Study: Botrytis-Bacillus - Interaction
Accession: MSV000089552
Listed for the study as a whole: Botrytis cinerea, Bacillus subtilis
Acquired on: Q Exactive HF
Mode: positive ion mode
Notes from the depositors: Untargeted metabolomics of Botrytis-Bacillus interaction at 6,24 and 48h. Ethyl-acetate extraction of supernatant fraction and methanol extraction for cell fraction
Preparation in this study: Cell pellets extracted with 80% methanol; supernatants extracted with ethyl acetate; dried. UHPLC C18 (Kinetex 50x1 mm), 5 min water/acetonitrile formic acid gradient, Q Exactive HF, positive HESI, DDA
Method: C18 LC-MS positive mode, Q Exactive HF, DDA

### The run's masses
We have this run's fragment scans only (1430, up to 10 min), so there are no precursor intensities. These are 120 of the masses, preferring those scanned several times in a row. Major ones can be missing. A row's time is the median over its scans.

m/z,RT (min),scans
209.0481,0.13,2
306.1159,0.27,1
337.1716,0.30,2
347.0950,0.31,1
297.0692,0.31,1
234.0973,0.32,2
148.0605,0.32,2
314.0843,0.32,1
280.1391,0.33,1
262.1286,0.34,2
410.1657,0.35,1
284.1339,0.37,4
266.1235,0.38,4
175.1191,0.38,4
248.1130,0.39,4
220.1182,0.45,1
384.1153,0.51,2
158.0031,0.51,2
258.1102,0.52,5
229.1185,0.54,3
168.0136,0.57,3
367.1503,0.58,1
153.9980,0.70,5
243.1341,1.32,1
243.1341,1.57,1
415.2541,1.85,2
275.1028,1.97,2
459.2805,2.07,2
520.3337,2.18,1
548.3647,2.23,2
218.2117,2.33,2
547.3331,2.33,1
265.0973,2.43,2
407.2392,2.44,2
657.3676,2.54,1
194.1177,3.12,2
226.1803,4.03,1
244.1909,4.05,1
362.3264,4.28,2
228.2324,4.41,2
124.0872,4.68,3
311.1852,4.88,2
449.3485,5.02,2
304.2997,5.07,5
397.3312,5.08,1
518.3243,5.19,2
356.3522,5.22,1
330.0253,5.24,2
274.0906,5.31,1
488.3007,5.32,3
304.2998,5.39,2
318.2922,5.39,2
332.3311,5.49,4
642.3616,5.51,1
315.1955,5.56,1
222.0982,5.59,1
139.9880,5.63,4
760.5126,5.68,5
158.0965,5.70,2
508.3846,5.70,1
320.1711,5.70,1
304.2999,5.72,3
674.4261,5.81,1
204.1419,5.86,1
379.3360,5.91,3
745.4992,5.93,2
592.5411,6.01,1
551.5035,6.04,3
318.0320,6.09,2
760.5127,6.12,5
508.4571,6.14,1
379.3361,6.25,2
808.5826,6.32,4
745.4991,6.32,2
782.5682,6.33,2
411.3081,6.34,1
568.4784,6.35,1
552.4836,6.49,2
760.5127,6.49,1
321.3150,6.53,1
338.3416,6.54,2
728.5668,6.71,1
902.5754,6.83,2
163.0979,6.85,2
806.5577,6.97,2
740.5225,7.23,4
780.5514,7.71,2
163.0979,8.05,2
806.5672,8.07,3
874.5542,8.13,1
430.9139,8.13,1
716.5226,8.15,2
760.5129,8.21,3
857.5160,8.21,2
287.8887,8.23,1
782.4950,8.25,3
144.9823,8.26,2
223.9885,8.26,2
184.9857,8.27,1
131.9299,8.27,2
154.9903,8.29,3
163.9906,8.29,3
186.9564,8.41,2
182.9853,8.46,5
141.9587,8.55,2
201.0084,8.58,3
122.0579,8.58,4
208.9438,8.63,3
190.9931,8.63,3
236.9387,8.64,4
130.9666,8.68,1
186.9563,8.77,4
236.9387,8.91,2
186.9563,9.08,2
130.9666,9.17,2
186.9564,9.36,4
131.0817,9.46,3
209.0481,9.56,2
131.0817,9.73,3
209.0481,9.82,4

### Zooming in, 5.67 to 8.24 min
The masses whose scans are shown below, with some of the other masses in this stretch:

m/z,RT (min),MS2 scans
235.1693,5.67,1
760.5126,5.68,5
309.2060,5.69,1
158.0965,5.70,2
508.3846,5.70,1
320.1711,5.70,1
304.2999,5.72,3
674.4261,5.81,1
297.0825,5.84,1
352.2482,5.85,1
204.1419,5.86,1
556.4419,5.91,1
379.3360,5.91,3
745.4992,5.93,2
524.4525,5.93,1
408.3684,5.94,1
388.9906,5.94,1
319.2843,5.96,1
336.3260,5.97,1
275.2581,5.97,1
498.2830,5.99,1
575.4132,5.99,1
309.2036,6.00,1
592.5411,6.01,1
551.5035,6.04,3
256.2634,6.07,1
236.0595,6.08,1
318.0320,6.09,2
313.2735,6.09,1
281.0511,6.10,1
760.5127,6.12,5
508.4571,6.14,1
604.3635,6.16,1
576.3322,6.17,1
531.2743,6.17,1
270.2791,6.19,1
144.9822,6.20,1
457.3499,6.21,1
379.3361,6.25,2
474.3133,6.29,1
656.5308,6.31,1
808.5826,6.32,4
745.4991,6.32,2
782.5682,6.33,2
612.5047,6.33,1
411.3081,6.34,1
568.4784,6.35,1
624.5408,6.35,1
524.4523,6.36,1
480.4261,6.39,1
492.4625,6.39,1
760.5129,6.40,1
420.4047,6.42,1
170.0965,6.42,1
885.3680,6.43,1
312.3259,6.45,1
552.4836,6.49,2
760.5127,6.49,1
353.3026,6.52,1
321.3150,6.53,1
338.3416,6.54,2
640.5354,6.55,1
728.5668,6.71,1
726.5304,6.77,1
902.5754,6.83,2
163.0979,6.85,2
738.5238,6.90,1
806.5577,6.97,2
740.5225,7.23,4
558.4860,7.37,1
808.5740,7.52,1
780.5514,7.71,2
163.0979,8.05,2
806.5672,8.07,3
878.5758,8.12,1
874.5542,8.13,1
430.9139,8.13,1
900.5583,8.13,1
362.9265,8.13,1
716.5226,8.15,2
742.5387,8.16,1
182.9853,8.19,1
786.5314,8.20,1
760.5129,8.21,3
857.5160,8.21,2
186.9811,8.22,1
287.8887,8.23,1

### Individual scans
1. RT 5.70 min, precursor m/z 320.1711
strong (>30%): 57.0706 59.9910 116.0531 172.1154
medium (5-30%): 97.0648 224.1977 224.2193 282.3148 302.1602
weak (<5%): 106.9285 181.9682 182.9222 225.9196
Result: C15H30NO2S2+; most likely C15H29NO2S2 as [M+H]+. No structure assigned. Estimated probability 0.93.
Peaks:
172.1154 = C9H18NS+ (loss of C6H12O2S)
116.0531 = C5H10NS+
97.0648 = C6H9O+
59.9910 = CH2NS+
57.0706 = C4H9+

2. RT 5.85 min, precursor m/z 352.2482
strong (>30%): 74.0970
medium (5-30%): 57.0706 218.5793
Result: Ion formula C20H34NO4+; adduct and structure open. Estimated probability 0.96.
Peaks:
74.0970 = C4H12N+
57.0706 = C4H9+

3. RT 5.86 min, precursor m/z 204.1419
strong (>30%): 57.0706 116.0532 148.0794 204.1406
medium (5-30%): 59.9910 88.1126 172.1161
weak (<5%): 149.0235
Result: Losses from the precursor: CH4O to 172.1161, C4H8 to 148.0794. By mass alone: 88.1126 C5H14N+.

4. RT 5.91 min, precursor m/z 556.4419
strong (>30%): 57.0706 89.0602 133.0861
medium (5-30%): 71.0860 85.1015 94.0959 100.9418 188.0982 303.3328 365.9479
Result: [M+NH4]+ of C28H58O9; probably Octaethylene glycol monododecyl ether, CCCCCCCCCCCCOCCOCCOCCOCCOCCOCCOCCOCCO or a near isomer. Estimated probability 0.72. Likely class: Organooxygen compounds.
Peaks:
133.0861 = C6H13O3+
89.0602 = C4H9O2+
85.1015 = C6H13+
71.0860 = C5H11+
57.0706 = C4H9+

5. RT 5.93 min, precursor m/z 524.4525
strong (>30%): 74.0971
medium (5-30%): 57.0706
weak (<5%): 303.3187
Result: Ion formula C28H62NO7+; adduct and structure open. This scan alone may not settle the call. Estimated probability 0.94.
Peaks:
57.0706 = C4H9+

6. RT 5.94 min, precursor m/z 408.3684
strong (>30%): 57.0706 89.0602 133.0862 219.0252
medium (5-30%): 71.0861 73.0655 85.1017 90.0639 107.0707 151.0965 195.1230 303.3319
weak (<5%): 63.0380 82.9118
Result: Tentatively 2-[2-[2-(2-tetradecoxyethoxy)ethoxy]ethoxy]ethanol, CCCCCCCCCCCCCCOCCOCCOCCOCCO or a related isomer (C22H46O5, [M+NH4]+). Estimated probability 0.55.
Peaks:
195.1230 = C8H19O5+
151.0965 = C6H15O4+
107.0707 = C4H11O3+
85.1017 = C6H13+
73.0655 = C4H9O+
71.0861 = C5H11+
57.0706 = C4H9+

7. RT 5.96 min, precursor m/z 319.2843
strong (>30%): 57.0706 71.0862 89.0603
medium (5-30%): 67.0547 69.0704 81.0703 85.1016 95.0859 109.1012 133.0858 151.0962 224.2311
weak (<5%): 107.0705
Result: [M+H]+ of C18H38O4; probably Triethylene Glycol Monododecyl Ether, CCCCCCCCCCCCOCCOCCOCCO or a near isomer. Estimated probability 0.75. Likely class: Organooxygen compounds.
Peaks:
151.0962 = C6H15O4+ (loss of C12H24)
109.1012 = C8H13+
107.0705 = C4H11O3+
95.0859 = C7H11+
85.1016 = C6H13+
81.0703 = C6H9+
71.0862 = C5H11+
69.0704 = C5H9+
67.0547 = C5H7+
57.0706 = C4H9+

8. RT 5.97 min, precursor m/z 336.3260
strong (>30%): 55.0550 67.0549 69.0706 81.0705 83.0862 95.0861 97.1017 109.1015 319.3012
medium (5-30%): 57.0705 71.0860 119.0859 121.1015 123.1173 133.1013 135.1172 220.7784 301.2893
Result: Tentatively the lipid FA 22:2 amide (C22H41NO, [M+H]+). Estimated probability 0.61.
Peaks:
319.3012 = C22H39O+ (loss of NH3)
301.2893 = C22H37+ (loss of H2O + NH3)
135.1172 = C10H15+
133.1013 = C10H13+
123.1173 = C9H15+
121.1015 = C9H13+
119.0859 = C9H11+
109.1015 = C8H13+
97.1017 = C7H13+
95.0861 = C7H11+
83.0862 = C6H11+
81.0705 = C6H9+
71.0860 = C5H11+
69.0706 = C5H9+
67.0549 = C5H7+
57.0705 = C4H9+
55.0550 = C4H7+

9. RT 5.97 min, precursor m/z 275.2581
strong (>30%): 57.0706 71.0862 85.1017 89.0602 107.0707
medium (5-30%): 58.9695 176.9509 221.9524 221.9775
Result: [M+H]+ of C16H34O3; probably 2-(2-dodecoxyethoxy)ethanol, CCCCCCCCCCCCOCCOCCO or a near isomer. Estimated probability 0.76. Likely class: Organooxygen compounds.
Peaks:
107.0707 = C4H11O3+ (loss of C12H24)
85.1017 = C6H13+ (loss of C10H22O3)
71.0862 = C5H11+
57.0706 = C4H9+

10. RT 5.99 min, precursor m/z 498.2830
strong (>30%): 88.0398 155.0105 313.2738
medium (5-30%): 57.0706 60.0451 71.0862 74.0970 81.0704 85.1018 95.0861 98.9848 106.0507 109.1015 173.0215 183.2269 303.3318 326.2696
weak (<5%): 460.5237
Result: Tentatively the lipid LPS 16:0 (C22H44NO9P, [M+H]+). Estimated probability 0.60.
Peaks:
326.2696 = C19H36NO3+ (loss of C3H9O6P)
313.2738 = C19H37O3+ (loss of C3H8NO6P)
173.0215 = C3H10O6P+
155.0105 = C3H8O5P+
109.1015 = C8H13+
106.0507 = C3H8NO3+
98.9848 = H4O4P+
95.0861 = C7H11+
88.0398 = C3H6NO2+
85.1018 = C6H13+
81.0704 = C6H9+
74.0970 = C4H12N+
71.0862 = C5H11+
60.0451 = C2H6NO+
57.0706 = C4H9+

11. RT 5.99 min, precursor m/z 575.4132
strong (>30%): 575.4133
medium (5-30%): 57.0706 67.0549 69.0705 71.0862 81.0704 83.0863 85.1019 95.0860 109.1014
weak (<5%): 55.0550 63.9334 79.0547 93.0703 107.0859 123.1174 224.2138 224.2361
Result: Ion formula probably C29H60NaO9+. Estimated probability 0.81. Likely class: Organooxygen compounds. Another ion of the same compound would help confirm this.
Peaks:
575.4133 = C29H60NaO9+ (precursor)
123.1174 = C9H15+
109.1014 = C8H13+
107.0859 = C8H11+
95.0860 = C7H11+
93.0703 = C7H9+
85.1019 = C6H13+
83.0863 = C6H11+
81.0704 = C6H9+
79.0547 = C6H7+
71.0862 = C5H11+
69.0705 = C5H9+
67.0549 = C5H7+
57.0706 = C4H9+
55.0550 = C4H7+

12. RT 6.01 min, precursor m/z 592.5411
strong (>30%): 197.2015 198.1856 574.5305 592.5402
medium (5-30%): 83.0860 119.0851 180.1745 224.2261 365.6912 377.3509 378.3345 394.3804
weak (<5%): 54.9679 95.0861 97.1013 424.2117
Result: [M+H]+ of C36H69N3O3; best candidate, uncertain: 1,14,27-triazacyclononatriacontane-2,15,28-trione, O=C1CCCCCCCCCCCNC(=O)CCCCCCCCCCCNC(=O)CCCCCCCCCCCN1. Estimated probability 0.53.
Peaks:
592.5402 = C36H70N3O3+ (precursor)
574.5305 = C36H68N3O2+ (loss of H2O)
394.3804 = C24H48N3O+ (loss of C12H22O2)
198.1856 = C12H24NO+
197.2015 = C12H25N2+
180.1745 = C12H22N+
119.0851 = C9H11+
97.1013 = C7H13+
95.0861 = C7H11+
83.0860 = C6H11+
Possible structures for C36H69N3O3 [M+H]+ (probability):
1,14,27-triazacyclononatriacontane-2,15,28-trione, O=C1CCCCCCCCCCCNC(=O)CCCCCCCCCCCNC(=O)CCCCCCCCCCCN1 (0.53)
something else (0.47)

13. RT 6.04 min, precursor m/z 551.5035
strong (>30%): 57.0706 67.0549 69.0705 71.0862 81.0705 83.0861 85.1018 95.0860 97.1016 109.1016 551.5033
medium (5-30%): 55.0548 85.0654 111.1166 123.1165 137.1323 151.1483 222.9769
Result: Ion formula probably C35H67O4+.
Peaks:
551.5033 = C35H67O4+ (precursor)
151.1483 = C11H19+
137.1323 = C10H17+
123.1165 = C9H15+
111.1166 = C8H15+
109.1016 = C8H13+
97.1016 = C7H13+
95.0860 = C7H11+
85.1018 = C6H13+
85.0654 = C5H9O+
83.0861 = C6H11+
81.0705 = C6H9+
71.0862 = C5H11+
69.0705 = C5H9+
67.0549 = C5H7+
57.0706 = C4H9+
55.0548 = C4H7+

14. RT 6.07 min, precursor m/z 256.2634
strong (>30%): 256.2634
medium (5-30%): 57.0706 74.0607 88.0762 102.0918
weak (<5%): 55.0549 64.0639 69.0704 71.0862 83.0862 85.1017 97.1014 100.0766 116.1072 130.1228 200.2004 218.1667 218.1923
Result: [M+H]+ of C16H33NO; probably Palmitamide, CCCCCCCCCCCCCCCC(N)=O or a near isomer. Estimated probability 0.88. Likely class: Fatty Acyls.
Peaks:
256.2634 = C16H34NO+ (precursor)
200.2004 = C12H26NO+ (loss of C4H8)
130.1228 = C7H16NO+ (loss of C9H18)
116.1072 = C6H14NO+ (loss of C10H20)
102.0918 = C5H12NO+ (loss of C11H22)
100.0766 = C5H10NO+ (loss of C11H24)
97.1014 = C7H13+ (loss of C9H21NO)
88.0762 = C4H10NO+ (loss of C12H24)
85.1017 = C6H13+ (loss of C10H21NO)
83.0862 = C6H11+ (loss of C10H23NO)
74.0607 = C3H8NO+ (loss of C13H26)
71.0862 = C5H11+ (loss of C11H23NO)
69.0704 = C5H9+ (loss of C11H25NO)
57.0706 = C4H9+ (loss of C12H25NO)
55.0549 = C4H7+

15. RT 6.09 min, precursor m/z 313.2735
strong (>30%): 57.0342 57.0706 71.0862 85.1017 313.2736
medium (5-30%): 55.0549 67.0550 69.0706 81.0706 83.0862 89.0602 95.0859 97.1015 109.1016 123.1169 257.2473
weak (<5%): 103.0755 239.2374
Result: Probably MG 16:0, C19H38O4, as [M+H-H2O]+. Estimated probability 0.84.
Peaks:
313.2736 = C19H37O3+ (precursor)
257.2473 = C16H33O2+ (loss of C3H4O)
239.2374 = C16H31O+ (loss of C3H6O2)
123.1169 = C9H15+ (loss of C10H22O3)
109.1016 = C8H13+
103.0755 = C5H11O2+
97.1015 = C7H13+
95.0859 = C7H11+
85.1017 = C6H13+
83.0862 = C6H11+
81.0706 = C6H9+
71.0862 = C5H11+
69.0706 = C5H9+
67.0550 = C5H7+
57.0706 = C4H9+
57.0342 = C3H5O+
55.0549 = C4H7+

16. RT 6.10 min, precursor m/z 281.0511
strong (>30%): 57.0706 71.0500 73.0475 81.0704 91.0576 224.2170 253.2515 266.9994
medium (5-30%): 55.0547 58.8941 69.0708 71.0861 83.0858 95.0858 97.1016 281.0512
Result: Likely siloxane background ion. This scan alone may not settle the call. Estimated probability 0.93.

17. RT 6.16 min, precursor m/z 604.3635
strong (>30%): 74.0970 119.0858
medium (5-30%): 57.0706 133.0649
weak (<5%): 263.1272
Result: Ranked ion formulas (unconfirmed): C37H50NO6+ 0.76. If C37H50NO6+: fragment formulas: 133.0649 C9H9O+, 119.0858 C9H11+, 74.0970 C4H12N+, 57.0706 C4H9+.

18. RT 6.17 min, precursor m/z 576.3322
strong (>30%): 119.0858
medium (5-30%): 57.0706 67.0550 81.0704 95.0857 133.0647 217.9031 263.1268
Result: Ranked ion formulas (unconfirmed): C35H46NO6+ 0.43. By mass alone: 133.0647 C9H9O+, 119.0858 C9H11+, 95.0857 C7H11+, 81.0704 C6H9+.

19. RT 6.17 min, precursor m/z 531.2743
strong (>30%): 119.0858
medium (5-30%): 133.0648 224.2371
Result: Ion formula probably C33H39O6+. This scan alone may not settle the call. Estimated probability 0.70.
Peaks:
133.0648 = C9H9O+
119.0858 = C9H11+

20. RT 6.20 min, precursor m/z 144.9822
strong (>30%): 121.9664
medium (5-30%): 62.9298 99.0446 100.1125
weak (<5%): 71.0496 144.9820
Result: Likely inorganic or metal-containing ion. Estimated probability 0.80.

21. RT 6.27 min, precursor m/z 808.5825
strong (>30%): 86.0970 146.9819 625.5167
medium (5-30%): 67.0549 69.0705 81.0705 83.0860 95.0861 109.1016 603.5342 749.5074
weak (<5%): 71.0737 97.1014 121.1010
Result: C44H84NNaO8P+; most likely C44H84NO8P as [M+Na]+. No structure assigned. Estimated probability 0.82. Likely class: Glycerophospholipids.
Peaks:
603.5342 = C37H72NaO4+
146.9819 = C2H5NaO4P+
121.1010 = C9H13+
109.1016 = C8H13+
97.1014 = C7H13+
95.0861 = C7H11+
86.0970 = C5H12N+
83.0860 = C6H11+
81.0705 = C6H9+
69.0705 = C5H9+
67.0549 = C5H7+

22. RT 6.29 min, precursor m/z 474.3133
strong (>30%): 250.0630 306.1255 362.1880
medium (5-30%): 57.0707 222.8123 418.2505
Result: Ion formula probably C28H45NO3P+. Estimated probability 0.72. Likely class: Benzene and substituted derivatives.
Peaks:
418.2505 = C24H37NO3P+ (loss of C4H8)
362.1880 = C20H29NO3P+ (loss of C8H16)
306.1255 = C16H21NO3P+ (loss of C12H24)
250.0630 = C12H13NO3P+
57.0707 = C4H9+
Possible structures for C28H44NO3P [M+H]+ (probability):
CC(C)(C)c1ccc(OP(N)(=O)Oc2ccc(C(C)(C)C)cc2C(C)(C)C)c(C(C)(C)C)c1 (in silico) (0.18)
something else (0.82)

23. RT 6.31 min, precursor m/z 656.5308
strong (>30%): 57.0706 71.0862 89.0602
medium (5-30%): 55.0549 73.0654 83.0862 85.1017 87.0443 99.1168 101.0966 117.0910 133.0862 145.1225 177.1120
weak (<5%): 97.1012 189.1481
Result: [M+NH4]+ of C34H70O10; probably CCCCCCCCCCCCCCCCOCCOCCOCCOCCOCCOCCOCCOCCOCCO or a near isomer. Estimated probability 0.70. Likely class: Organooxygen compounds.
Peaks:
189.1481 = C10H21O3+
145.1225 = C8H17O2+
117.0910 = C6H13O2+
101.0966 = C6H13O+
99.1168 = C7H15+
97.1012 = C7H13+
87.0443 = C4H7O2+
85.1017 = C6H13+
83.0862 = C6H11+
73.0654 = C4H9O+
71.0862 = C5H11+
57.0706 = C4H9+
55.0549 = C4H7+

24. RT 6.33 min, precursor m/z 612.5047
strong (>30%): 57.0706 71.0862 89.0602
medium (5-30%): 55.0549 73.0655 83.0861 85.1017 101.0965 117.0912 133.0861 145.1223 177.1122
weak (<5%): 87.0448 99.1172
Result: Tentatively CCCCCCCCCCCCOCCOCCOCCOCCOCCOCCOCCOCCOCCCC or a related isomer (C32H66O9, [M+NH4]+). Estimated probability 0.66. Likely class: Organooxygen compounds.
Peaks:
145.1223 = C8H17O2+
117.0912 = C6H13O2+
101.0965 = C6H13O+
99.1172 = C7H15+
87.0448 = C4H7O2+
85.1017 = C6H13+
83.0861 = C6H11+
73.0655 = C4H9O+
71.0862 = C5H11+
57.0706 = C4H9+
55.0549 = C4H7+

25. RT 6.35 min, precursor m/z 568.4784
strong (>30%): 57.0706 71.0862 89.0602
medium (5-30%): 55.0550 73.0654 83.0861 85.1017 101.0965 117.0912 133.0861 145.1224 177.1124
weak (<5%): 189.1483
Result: Tentatively CCCCCCCCCCCCOCCOCCOCCOCCOCCOCCOCCOCCCC or a related isomer (C30H62O8, [M+NH4]+). Estimated probability 0.61.
Peaks:
189.1483 = C10H21O3+
145.1224 = C8H17O2+
117.0912 = C6H13O2+
101.0965 = C6H13O+
85.1017 = C6H13+
83.0861 = C6H11+
73.0654 = C4H9O+
71.0862 = C5H11+
57.0706 = C4H9+
55.0550 = C4H7+

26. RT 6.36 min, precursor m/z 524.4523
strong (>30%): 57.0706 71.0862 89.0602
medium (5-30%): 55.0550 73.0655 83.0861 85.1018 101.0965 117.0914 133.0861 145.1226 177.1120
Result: Tentatively CCCCCCCCCCCCCCCCOCCOCCOCCOCCOCCOCCO or a related isomer (C28H58O7, [M+NH4]+). Estimated probability 0.65. Likely class: Organooxygen compounds.
Peaks:
145.1226 = C8H17O2+
117.0914 = C6H13O2+
101.0965 = C6H13O+
85.1018 = C6H13+
83.0861 = C6H11+
73.0655 = C4H9O+
71.0862 = C5H11+
57.0706 = C4H9+
55.0550 = C4H7+

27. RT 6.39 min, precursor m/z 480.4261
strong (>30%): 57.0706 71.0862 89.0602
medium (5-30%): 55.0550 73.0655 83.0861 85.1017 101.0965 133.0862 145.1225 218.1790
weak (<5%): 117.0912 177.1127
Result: Tentatively CCCCCCCCCCCCOCCOCCOCCOCCOCCOCCCC or a related isomer (C26H54O6, [M+NH4]+). Estimated probability 0.69. Likely class: Organooxygen compounds.
Peaks:
145.1225 = C8H17O2+
117.0912 = C6H13O2+
101.0965 = C6H13O+
85.1017 = C6H13+
83.0861 = C6H11+
73.0655 = C4H9O+
71.0862 = C5H11+
57.0706 = C4H9+
55.0550 = C4H7+

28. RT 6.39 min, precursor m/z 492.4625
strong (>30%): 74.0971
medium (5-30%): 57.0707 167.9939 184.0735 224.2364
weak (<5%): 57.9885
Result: Ion formula probably C28H62NO5+. Another ion of the same compound would help confirm this. Estimated probability 0.70.
Peaks:
74.0971 = C4H12N+
57.0707 = C4H9+

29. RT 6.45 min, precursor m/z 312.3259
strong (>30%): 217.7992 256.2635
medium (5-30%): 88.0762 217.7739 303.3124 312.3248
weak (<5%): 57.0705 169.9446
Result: C20H42NO+; most likely C20H41NO as [M+H]+. No structure assigned. Estimated probability 0.94.
Peaks:
312.3248 = C20H42NO+ (precursor)
256.2635 = C16H34NO+ (loss of C4H8)
88.0762 = C4H10NO+
57.0705 = C4H9+
Possible structures for C20H41NO [M+H]+ (probability):
Palmitamide, N-isobutyl-, CCCCCCCCCCCCCCCC(=O)NCC(C)C (0.14)
something else (0.86)

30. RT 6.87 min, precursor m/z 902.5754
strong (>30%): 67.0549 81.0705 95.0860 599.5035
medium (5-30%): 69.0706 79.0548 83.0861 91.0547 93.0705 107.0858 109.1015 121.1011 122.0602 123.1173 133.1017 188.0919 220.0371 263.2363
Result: C47H85NO13P+; most likely C47H84NO13P as [M+H]+. No structure assigned. Estimated probability 0.96. Likely class: Glycerophospholipids.
Peaks:
599.5035 = C39H67O4+
220.0371 = C7H11NO5P+
188.0919 = C8H14NO4+
133.1017 = C10H13+
123.1173 = C9H15+
122.0602 = C7H8NO+
121.1011 = C9H13+
109.1015 = C8H13+
107.0858 = C8H11+
95.0860 = C7H11+
93.0705 = C7H9+
91.0547 = C7H7+
83.0861 = C6H11+
81.0705 = C6H9+
79.0548 = C6H7+
69.0706 = C5H9+
67.0549 = C5H7+
Possible structures for C47H84NO13P [M+H]+ (probability):
CCCCCC=CCC=CCCCCCCCC(=O)OCC(COP(=O)(O)OCCNCC1(O)OCC(O)C(O)C1O)OC(=O)CCCCCCCC=CCC=CCCCCC (in silico) (0.16)
something else (0.84)

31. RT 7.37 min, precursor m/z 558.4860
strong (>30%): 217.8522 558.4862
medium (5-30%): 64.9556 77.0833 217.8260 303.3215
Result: Ion formula C34H65NNaO3+; adduct and structure open. Another ion of the same compound would help confirm this.

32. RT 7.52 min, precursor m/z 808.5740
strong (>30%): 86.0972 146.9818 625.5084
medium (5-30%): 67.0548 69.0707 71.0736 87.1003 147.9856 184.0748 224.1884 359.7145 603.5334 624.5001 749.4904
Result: Tentatively the lipid PC O-36:4;O (C44H82NO8P, [M+Na]+). What was isolated is the M+2 isotope of that ion. Estimated probability 0.58.

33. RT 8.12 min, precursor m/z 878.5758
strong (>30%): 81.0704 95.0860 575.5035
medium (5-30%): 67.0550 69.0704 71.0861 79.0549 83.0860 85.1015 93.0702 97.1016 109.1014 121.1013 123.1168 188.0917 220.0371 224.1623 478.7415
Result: Tentatively CCCCCC=CCC=CCCCCCCCC(=O)OC(COC(=O)CCCCCCCCCCCCCCC)COP(=O)(O)OCCNCC1(O)OCC(O)C(O)C1O or a related isomer (C45H84NO13P, [M+H]+). Estimated probability 0.51.
Peaks:
575.5035 = C37H67O4+
220.0371 = C7H11NO5P+
188.0917 = C8H14NO4+
123.1168 = C9H15+
121.1013 = C9H13+
109.1014 = C8H13+
97.1016 = C7H13+
95.0860 = C7H11+
93.0702 = C7H9+
85.1015 = C6H13+
83.0860 = C6H11+
81.0704 = C6H9+
79.0549 = C6H7+
71.0861 = C5H11+
69.0704 = C5H9+
67.0550 = C5H7+

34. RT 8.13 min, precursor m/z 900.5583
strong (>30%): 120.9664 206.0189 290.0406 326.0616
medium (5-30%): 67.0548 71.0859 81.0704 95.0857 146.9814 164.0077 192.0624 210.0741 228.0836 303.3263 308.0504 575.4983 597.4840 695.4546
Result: Appears at about the same time as scan 33, and together they fit one molecule, C45H84NO13P, as [M+H]+ there and [M+Na]+ here. So this ion is probably C45H84NNaO13P+.
Peaks:
695.4546 = C42H63O8+
290.0406 = C8H14NNaO7P+
210.0741 = C8H13NNaO4+
206.0189 = C4H10NNaO5P+
164.0077 = C6H5NaO4+•
146.9814 = C2H5NaO4P+
95.0857 = C7H11+
81.0704 = C6H9+
71.0859 = C5H11+
67.0548 = C5H7+
Possible structures for C45H84NO13P [M+Na]+ (probability):
CCCCCC=CCC=CCCCCCCCC(=O)OC(COC(=O)CCCCCCCCCCCCCCC)COP(=O)(O)OCCNCC1(O)OCC(O)C(O)C1O (0.38)
CCCCCC=CCC=CCCCCCCCC(=O)OC(COC(=O)CCCCCCCCCCCCCCC)COP(=O)(O)OCCNC1OC(CO)C(O)C(O)C1O (0.04)
something else (0.58)

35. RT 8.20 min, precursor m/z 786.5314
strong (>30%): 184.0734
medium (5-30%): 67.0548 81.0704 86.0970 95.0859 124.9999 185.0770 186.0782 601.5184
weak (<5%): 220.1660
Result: C42H77NO10P+; most likely C42H76NO10P as [M+H]+. No structure assigned. Estimated probability 0.97. Likely class: Glycerophospholipids.
Peaks:
184.0734 = C5H15NO4P+
124.9999 = C2H6O4P+
95.0859 = C7H11+
86.0970 = C5H12N+
81.0704 = C6H9+
67.0548 = C5H7+

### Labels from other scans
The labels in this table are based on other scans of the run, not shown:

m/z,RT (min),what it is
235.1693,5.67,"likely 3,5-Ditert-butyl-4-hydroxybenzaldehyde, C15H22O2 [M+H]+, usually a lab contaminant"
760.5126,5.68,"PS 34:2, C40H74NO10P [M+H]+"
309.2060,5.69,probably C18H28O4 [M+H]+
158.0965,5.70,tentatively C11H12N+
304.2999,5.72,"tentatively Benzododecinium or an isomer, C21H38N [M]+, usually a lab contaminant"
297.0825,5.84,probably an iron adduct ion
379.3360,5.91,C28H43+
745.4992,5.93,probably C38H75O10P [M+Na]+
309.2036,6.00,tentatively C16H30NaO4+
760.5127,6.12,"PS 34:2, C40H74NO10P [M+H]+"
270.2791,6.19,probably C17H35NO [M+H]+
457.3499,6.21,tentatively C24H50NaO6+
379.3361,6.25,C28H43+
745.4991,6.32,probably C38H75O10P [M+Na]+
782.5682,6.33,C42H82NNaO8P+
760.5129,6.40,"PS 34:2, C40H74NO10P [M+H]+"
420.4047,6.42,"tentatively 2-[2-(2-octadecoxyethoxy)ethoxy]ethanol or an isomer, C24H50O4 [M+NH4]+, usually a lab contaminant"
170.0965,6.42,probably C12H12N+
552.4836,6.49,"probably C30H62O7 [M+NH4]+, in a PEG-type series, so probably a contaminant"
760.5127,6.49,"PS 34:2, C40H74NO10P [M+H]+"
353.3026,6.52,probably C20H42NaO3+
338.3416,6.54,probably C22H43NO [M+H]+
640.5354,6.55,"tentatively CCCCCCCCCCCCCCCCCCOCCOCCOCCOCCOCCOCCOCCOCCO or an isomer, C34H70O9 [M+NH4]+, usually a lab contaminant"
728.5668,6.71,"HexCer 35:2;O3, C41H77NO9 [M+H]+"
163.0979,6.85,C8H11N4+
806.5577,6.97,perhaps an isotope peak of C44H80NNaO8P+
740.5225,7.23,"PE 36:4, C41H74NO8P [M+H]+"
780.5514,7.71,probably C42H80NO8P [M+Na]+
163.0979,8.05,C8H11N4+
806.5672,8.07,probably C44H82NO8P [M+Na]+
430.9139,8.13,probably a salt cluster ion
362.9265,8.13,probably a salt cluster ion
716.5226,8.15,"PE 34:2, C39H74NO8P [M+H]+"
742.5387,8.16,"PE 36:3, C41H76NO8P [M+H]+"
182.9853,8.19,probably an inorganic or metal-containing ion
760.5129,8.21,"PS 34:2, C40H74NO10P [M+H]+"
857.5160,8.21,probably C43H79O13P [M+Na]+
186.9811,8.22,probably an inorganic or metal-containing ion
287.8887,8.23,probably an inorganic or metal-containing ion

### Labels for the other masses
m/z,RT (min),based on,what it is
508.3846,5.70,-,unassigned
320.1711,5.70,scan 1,probably C15H29NO2S2 [M+H]+
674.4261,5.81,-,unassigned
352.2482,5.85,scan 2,C20H34NO4+
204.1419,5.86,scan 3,unassigned
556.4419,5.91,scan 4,"likely Octaethylene glycol monododecyl ether or an isomer, C28H58O9 [M+NH4]+, usually a lab contaminant"
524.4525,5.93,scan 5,probably C28H62NO7+
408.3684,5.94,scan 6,"tentatively 2-[2-[2-(2-tetradecoxyethoxy)ethoxy]ethoxy]ethanol or an isomer, C22H46O5 [M+NH4]+, usually a lab contaminant"
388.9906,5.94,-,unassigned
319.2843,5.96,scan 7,"likely Triethylene Glycol Monododecyl Ether or an isomer, C18H38O4 [M+H]+, usually a lab contaminant"
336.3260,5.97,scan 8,"tentatively FA 22:2 amide, C22H41NO [M+H]+, usually a lab contaminant"
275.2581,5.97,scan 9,"likely 2-(2-dodecoxyethoxy)ethanol or an isomer, C16H34O3 [M+H]+, usually a lab contaminant"
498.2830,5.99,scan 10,"tentatively LPS 16:0, C22H44NO9P [M+H]+"
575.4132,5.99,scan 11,tentatively C29H60NaO9+
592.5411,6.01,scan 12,"tentatively 1,14,27-triazacyclononatriacontane-2,15,28-trione, C36H69N3O3 [M+H]+, usually a lab contaminant"
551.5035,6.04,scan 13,tentatively C35H67O4+
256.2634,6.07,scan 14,"likely Palmitamide or an isomer, C16H33NO [M+H]+, usually a lab contaminant"
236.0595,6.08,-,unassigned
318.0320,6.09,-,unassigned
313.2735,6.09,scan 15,"likely MG 16:0, C19H38O4 [M+H-H2O]+"
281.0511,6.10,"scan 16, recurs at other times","probably a siloxane background ion (perhaps background, or a peak's tail)"
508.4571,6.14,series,"probably a PEG-type polymer or detergent, in a series with steps of C2H4O"
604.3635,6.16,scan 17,unassigned
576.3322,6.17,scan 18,unassigned
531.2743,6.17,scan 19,tentatively C33H39O6+
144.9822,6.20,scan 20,probably an inorganic or metal-containing ion
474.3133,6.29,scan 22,tentatively C28H45NO3P+
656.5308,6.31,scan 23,"likely CCCCCCCCCCCCCCCCOCCOCCOCCOCCOCCOCCOCCOCCOCCO or an isomer, C34H70O10 [M+NH4]+, usually a lab contaminant"
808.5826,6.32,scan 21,probably C44H84NO8P [M+Na]+
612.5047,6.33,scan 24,"tentatively CCCCCCCCCCCCOCCOCCOCCOCCOCCOCCOCCOCCOCCCC or an isomer, C32H66O9 [M+NH4]+, usually a lab contaminant"
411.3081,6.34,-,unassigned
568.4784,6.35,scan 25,"tentatively CCCCCCCCCCCCOCCOCCOCCOCCOCCOCCOCCOCCCC or an isomer, C30H62O8 [M+NH4]+, usually a lab contaminant"
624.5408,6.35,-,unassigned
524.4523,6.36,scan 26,"tentatively CCCCCCCCCCCCCCCCOCCOCCOCCOCCOCCOCCO or an isomer, C28H58O7 [M+NH4]+, usually a lab contaminant"
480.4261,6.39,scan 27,"tentatively CCCCCCCCCCCCOCCOCCOCCOCCOCCOCCCC or an isomer, C26H54O6 [M+NH4]+, usually a lab contaminant"
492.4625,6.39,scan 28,tentatively C28H62NO5+
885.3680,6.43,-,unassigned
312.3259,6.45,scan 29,probably C20H41NO [M+H]+
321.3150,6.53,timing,probably [M+H-NH3]+ of the molecule that gives 338.3416 (C22H43NO)
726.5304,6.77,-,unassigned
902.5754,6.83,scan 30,probably C47H84NO13P [M+H]+
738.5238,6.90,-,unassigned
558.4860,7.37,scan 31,probably C34H65NNaO3+
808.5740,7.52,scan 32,perhaps an isotope peak of C44H82NNaO8P+
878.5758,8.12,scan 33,"tentatively CCCCCC=CCC=CCCCCCCCC(=O)OC(COC(=O)CCCCCCCCCCCCCCC)COP(=O)(O)OCCNCC1(O)OCC(O)C(O)C1O or an isomer, C45H84NO13P [M+H]+"
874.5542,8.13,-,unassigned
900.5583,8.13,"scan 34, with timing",probably [M+Na]+ of the molecule that gives 878.5758 (C45H84NO13P)
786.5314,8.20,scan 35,probably C42H76NO10P [M+H]+

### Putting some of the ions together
- At 6.54 min, 2 masses probably come from one molecule, C22H43NO: 338.3416 [M+H]+ and 321.3150 [M+H-NH3]+.
- At 8.12 min, 2 masses probably come from one molecule, tentatively CCCCCC=CCC=CCCCCCCCC(=O)OC(COC(=O)CCCCCCCCCCCCCCC)COP(=O)(O)OCCNCC1(O)OCC(O)C(O)C1O or an isomer (C45H84NO13P): 878.5758 [M+H]+ and 900.5583 [M+Na]+.